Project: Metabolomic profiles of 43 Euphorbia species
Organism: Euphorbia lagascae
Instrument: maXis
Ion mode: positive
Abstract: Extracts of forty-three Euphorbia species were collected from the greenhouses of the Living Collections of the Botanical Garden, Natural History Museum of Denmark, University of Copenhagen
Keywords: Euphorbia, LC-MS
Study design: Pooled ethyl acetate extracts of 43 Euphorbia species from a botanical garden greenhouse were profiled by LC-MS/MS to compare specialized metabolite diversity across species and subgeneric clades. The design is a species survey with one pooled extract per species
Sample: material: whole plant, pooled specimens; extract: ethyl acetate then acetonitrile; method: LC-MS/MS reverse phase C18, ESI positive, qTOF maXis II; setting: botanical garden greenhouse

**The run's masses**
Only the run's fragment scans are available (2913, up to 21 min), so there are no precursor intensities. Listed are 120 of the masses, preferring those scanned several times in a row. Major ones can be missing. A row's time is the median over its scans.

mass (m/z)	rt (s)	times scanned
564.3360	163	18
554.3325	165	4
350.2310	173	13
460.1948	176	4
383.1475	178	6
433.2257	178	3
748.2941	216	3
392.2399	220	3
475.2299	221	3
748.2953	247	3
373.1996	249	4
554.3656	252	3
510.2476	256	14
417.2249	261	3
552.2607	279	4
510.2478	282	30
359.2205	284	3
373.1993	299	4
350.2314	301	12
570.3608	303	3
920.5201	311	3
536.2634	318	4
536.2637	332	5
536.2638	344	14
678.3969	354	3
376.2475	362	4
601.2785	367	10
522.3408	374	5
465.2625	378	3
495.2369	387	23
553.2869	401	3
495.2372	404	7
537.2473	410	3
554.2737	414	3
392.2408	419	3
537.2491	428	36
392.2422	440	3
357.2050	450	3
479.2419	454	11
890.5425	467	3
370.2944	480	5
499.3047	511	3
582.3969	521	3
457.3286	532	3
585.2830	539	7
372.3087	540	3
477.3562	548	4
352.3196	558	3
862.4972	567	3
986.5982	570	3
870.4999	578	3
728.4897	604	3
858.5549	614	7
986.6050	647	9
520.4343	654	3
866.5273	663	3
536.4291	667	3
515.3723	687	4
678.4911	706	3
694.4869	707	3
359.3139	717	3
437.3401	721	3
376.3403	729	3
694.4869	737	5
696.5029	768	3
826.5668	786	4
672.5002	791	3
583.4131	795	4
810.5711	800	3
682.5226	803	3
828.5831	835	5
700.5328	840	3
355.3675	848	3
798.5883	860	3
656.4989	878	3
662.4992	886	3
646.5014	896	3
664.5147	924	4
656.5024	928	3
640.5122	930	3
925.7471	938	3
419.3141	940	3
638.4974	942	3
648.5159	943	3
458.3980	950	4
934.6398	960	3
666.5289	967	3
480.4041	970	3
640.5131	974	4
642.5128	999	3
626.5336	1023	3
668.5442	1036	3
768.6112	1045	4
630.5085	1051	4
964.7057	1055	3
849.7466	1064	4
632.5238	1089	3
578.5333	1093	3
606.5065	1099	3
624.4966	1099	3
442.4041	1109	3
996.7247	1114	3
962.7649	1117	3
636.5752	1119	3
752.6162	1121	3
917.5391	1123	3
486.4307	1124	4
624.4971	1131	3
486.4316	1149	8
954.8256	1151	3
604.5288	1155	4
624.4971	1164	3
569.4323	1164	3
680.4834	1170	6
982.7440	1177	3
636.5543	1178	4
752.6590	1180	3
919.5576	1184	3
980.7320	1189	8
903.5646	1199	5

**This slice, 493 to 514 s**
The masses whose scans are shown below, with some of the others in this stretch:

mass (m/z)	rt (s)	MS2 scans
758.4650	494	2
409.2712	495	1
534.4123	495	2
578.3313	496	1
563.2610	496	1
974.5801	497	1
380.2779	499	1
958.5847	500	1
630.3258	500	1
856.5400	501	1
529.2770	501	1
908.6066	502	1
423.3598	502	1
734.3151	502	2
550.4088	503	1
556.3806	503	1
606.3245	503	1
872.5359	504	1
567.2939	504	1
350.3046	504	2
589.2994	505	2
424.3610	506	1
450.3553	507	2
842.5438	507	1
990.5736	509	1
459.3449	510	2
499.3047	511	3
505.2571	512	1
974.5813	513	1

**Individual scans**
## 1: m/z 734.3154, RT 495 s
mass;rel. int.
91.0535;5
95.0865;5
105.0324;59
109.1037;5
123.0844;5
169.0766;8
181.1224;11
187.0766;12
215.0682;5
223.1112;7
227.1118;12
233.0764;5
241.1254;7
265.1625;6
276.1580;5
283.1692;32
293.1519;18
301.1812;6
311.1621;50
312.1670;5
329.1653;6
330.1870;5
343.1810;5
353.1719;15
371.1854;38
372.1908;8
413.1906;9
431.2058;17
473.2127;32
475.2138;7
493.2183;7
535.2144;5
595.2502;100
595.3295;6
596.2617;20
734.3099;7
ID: The ion is C40H48NO12+.
Assigned peaks:
  91.0535 C7H7+
  105.0324 C7H5O+
  215.0682 C13H11O3+
  223.1112 C16H15O+
  227.1118 C8H19O7+
  241.1254 C9H21O7+
  265.1625 C12H25O6+
  276.1580 C16H22NO3+
  293.1519 C20H21O2+
  311.1621 C20H23O3+
  330.1870 C16H28NO6+
  353.1719 C22H25O4+
  371.1854 C25H25NO2+•
  413.1906 C24H29O6+
  431.2058 C27H29NO4+•
  473.2127 C26H33O8+
  475.2138 C22H35O11+
  493.2183 C29H33O7+
  535.2144 C27H35O11+
  595.2502 C33H39O10+
  596.2617 C36H38NO7+
  734.3099 C40H48NO12+ (precursor)

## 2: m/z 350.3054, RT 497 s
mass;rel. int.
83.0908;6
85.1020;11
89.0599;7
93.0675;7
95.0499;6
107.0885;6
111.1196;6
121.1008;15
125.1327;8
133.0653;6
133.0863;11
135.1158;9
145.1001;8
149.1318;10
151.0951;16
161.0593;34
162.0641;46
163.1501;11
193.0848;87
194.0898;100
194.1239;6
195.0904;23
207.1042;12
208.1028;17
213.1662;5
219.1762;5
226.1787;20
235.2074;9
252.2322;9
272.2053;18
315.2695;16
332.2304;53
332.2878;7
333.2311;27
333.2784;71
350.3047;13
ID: Tentative composition C22H40NO2+. Some main peaks are unassigned, so the spectrum may be mixed.

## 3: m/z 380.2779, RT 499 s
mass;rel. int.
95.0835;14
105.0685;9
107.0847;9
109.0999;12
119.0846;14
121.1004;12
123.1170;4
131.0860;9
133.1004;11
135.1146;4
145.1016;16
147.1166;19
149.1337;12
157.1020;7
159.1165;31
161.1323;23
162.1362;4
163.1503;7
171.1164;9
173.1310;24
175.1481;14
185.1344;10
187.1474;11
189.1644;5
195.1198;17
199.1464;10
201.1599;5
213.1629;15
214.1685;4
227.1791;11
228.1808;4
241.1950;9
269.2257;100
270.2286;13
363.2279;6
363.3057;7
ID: Likely formula C22H34O4 ([M+NH4]+, ion C22H38NO4+).
Assigned peaks:
  105.0685 C8H9+
  107.0847 C8H11+
  109.0999 C8H13+
  119.0846 C9H11+
  159.1165 C12H15+
  171.1164 C13H15+
  173.1310 C13H17+
  187.1474 C14H19+
  199.1464 C15H19+
  269.2257 C20H29+

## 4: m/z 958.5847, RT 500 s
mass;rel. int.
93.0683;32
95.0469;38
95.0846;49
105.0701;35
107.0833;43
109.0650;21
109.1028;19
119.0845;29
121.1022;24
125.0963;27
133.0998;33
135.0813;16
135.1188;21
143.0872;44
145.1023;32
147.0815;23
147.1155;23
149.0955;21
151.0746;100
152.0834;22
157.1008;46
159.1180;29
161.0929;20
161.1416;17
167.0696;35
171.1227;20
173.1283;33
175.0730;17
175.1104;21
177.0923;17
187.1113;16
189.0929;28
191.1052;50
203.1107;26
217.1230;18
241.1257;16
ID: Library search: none. Formula: undetermined. Small ions: 167.0696 C9H11O3+, 157.1008 C12H13+, 149.0955 C10H13O+, 119.0845 C9H11+, 95.0846 C7H11+, 93.0683 C7H9+.

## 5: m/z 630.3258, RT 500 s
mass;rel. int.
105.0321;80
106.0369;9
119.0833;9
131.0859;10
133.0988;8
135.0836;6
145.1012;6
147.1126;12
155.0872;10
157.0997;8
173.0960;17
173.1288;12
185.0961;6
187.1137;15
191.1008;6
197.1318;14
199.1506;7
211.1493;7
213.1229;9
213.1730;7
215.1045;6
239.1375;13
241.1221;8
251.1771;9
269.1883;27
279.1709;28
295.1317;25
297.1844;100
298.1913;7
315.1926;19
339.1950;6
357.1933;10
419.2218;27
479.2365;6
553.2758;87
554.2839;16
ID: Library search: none. Formula: undetermined. Small ions: 157.0997 C12H13+.

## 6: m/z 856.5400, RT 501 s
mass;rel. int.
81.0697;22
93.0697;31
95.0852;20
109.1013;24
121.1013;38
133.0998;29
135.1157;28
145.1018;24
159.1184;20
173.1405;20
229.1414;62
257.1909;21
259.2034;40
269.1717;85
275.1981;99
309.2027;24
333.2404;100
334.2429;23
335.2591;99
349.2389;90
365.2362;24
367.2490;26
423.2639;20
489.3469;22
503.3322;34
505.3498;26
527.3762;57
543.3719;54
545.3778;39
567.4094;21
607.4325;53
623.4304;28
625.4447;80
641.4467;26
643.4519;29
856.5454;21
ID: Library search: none. Formula: undetermined. Small ions: 95.0852 C7H11+, 93.0697 C7H9+, 81.0697 C6H9+.

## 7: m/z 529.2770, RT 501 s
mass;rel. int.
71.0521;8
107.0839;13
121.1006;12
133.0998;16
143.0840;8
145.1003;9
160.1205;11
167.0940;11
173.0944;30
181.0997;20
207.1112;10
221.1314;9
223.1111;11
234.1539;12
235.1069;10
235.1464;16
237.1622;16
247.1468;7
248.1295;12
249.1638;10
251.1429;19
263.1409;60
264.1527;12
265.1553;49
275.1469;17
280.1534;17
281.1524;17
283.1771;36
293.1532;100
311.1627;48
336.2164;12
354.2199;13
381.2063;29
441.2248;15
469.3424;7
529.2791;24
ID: Tentative composition C30H41O8+.
Assigned peaks:
  107.0839 C8H11+
  143.0840 C11H11+
  145.1003 C11H13+
  173.0944 C12H13O+
  181.0997 C14H13+
  221.1314 C17H17+
  223.1111 C16H15O+
  235.1464 C18H19+
  237.1622 C18H21+
  247.1468 C19H19+
  263.1409 C19H19O+
  265.1553 C19H21O+
  275.1469 C13H23O6+
  281.1524 C19H21O2+
  311.1627 C20H23O3+
  441.2248 C26H33O6+
  529.2791 C30H41O8+ (precursor)

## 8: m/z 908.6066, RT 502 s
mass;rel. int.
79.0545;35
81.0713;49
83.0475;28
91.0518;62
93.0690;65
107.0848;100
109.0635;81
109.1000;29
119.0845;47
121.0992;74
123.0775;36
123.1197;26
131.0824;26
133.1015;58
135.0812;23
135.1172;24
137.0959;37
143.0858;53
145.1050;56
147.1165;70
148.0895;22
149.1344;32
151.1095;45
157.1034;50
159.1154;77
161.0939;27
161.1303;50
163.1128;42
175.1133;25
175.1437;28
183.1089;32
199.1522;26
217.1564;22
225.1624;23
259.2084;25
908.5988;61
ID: Tentative composition C50H86NO13+.

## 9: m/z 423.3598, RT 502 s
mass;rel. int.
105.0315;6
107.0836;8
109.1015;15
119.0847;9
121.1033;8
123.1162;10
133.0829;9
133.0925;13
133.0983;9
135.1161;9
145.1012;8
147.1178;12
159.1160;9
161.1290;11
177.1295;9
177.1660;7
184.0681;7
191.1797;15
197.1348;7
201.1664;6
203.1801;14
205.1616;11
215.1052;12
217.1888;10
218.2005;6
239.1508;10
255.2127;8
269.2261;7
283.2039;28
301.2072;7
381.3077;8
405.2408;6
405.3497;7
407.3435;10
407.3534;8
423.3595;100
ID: The ion is C30H47O+.

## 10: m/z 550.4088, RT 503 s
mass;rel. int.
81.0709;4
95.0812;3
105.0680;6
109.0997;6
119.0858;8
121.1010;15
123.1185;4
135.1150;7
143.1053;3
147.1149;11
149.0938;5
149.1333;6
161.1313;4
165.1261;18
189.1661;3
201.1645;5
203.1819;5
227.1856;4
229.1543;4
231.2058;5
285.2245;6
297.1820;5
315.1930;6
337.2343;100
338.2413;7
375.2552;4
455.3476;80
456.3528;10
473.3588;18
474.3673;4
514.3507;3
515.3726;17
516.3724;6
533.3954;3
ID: Likely formula C32H52O6 ([M+NH4]+, ion C32H56NO6+).
Assigned peaks:
  109.0997 C8H13+
  165.1261 C11H17O+
  297.1820 C20H25O2+
  337.2343 C20H33O4+
  455.3476 C30H47O3+
  473.3588 C30H49O4+

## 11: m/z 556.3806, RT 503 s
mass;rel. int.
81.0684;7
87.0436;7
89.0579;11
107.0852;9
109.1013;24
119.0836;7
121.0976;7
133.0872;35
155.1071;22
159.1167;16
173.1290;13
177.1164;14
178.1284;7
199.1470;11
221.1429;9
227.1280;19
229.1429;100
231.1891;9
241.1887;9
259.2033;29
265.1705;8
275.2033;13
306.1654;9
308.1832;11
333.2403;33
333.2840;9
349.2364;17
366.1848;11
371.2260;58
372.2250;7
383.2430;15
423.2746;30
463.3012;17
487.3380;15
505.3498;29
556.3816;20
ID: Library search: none. Formula: undetermined. Small ions: 107.0852 C8H11+, 87.0436 C4H7O2+, 81.0684 C6H9+.

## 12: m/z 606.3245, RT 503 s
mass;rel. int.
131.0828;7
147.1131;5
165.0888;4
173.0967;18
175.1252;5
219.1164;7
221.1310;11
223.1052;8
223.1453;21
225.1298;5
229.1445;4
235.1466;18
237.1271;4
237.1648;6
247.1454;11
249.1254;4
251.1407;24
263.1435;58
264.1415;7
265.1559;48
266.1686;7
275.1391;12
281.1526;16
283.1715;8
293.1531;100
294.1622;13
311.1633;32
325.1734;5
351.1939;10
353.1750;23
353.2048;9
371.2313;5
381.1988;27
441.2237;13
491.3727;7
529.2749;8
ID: Likely formula C32H44O10 ([M+NH4]+, ion C32H48NO10+).

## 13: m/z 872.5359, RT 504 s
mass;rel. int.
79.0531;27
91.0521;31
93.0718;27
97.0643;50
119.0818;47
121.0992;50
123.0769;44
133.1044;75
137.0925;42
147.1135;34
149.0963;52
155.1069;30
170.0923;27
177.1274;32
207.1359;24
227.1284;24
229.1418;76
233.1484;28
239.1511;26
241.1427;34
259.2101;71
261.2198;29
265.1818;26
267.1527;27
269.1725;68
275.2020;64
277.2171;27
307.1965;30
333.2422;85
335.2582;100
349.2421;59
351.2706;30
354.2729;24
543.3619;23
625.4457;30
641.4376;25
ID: Tentative composition C45H78NO15+.
Assigned peaks:
  79.0531 C6H7+
  97.0643 C6H9O+
  207.1359 C13H19O2+
  227.1284 C15H17NO+•
  229.1418 C12H21O4+
  239.1511 C13H21NO3+•
  241.1427 C13H21O4+
  261.2198 C18H29O+
  265.1818 C19H23N+•
  269.1725 C15H25O4+
  333.2422 C24H31N+•
  335.2582 C24H33N+•
  351.2706 C18H39O6+
  543.3619 C33H51O6+
  625.4457 C32H65O11+

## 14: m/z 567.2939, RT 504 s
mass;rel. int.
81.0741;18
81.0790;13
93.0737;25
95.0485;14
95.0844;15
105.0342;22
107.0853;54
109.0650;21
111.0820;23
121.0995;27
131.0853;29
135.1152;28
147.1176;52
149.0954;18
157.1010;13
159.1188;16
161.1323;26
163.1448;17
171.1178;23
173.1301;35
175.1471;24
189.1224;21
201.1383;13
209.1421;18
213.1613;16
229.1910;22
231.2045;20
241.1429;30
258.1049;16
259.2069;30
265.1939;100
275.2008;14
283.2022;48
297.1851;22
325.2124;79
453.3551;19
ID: Tentative composition C33H43O8+.

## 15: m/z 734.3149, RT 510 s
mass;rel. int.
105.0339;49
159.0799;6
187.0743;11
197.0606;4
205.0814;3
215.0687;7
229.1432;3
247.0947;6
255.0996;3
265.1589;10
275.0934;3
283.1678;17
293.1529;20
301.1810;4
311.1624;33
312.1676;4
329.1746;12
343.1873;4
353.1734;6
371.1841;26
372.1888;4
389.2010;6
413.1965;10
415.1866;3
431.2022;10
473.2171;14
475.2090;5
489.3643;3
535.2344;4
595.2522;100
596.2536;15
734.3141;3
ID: The ion is C40H48NO12+.
Assigned peaks:
  159.0799 C11H11O+
  187.0743 C12H11O2+
  215.0687 C13H11O3+
  247.0947 C14H15O4+
  283.1678 C19H23O2+
  293.1529 C20H21O2+
  311.1624 C20H23O3+
  329.1746 C23H23NO+•
  353.1734 C22H25O4+
  371.1841 C22H27O5+
  413.1965 C17H33O11+
  431.2022 C24H31O7+
  473.2171 C29H31NO5+•
  475.2090 C29H31O6+
  734.3141 C40H48NO12+ (precursor)

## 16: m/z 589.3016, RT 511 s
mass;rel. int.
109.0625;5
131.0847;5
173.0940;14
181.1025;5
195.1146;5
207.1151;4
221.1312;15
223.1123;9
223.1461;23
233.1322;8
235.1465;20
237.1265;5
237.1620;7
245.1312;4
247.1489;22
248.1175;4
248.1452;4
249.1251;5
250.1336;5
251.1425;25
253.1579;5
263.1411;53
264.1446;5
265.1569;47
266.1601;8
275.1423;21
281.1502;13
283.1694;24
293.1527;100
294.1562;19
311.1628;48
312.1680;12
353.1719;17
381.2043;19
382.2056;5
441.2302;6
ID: Elutes with scan 12, and the two masses fit one molecule, C32H44O10, as [M+NH4]+ there and [M+H]+ here. From this scan alone: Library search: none. Formula: undetermined. Small ions: 131.0847 C10H11+.

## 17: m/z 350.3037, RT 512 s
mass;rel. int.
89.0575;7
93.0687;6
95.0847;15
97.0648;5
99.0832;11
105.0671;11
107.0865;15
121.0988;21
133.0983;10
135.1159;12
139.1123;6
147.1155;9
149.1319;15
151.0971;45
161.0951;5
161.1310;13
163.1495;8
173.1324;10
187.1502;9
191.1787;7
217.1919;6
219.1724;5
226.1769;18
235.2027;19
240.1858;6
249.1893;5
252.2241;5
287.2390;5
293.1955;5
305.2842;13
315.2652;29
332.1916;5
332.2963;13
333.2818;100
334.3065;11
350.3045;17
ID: The ion is C22H40NO2+.

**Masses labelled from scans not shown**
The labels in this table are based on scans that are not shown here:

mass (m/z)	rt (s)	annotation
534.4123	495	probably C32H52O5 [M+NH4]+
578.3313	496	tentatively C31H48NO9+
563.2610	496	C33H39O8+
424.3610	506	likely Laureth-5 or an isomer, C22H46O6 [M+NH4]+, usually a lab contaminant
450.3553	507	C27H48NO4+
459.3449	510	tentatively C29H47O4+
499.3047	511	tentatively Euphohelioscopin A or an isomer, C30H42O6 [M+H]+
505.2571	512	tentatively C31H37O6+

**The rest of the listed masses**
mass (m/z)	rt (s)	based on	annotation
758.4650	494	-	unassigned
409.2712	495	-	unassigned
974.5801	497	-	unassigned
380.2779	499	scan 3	probably C22H34O4 [M+NH4]+
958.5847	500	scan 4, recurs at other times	unassigned (perhaps background, or a peak's tail)
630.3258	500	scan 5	unassigned
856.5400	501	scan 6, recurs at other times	unassigned (perhaps background, or a peak's tail)
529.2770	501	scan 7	tentatively C30H41O8+
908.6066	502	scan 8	tentatively C50H86NO13+
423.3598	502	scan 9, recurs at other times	probably C30H47O+ (perhaps background, or a peak's tail)
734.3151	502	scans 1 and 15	C40H48NO12+
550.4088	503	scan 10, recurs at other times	probably C32H52O6 [M+NH4]+ (perhaps background, or a peak's tail)
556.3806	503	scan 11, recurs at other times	unassigned (perhaps background, or a peak's tail)
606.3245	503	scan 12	probably C32H44O10 [M+NH4]+
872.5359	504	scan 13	tentatively C45H78NO15+
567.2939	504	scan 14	tentatively C33H43O8+
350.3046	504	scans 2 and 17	tentatively C22H40NO2+ (the spectrum may be mixed)
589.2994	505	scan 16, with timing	probably [M+H]+ of the molecule that gives 606.3245 (C32H44O10)
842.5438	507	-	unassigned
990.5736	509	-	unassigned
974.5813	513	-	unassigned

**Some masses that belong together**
- At 503 s, 2 masses probably come from one molecule, C32H44O10: 606.3245 [M+NH4]+ and 589.2994 [M+H]+.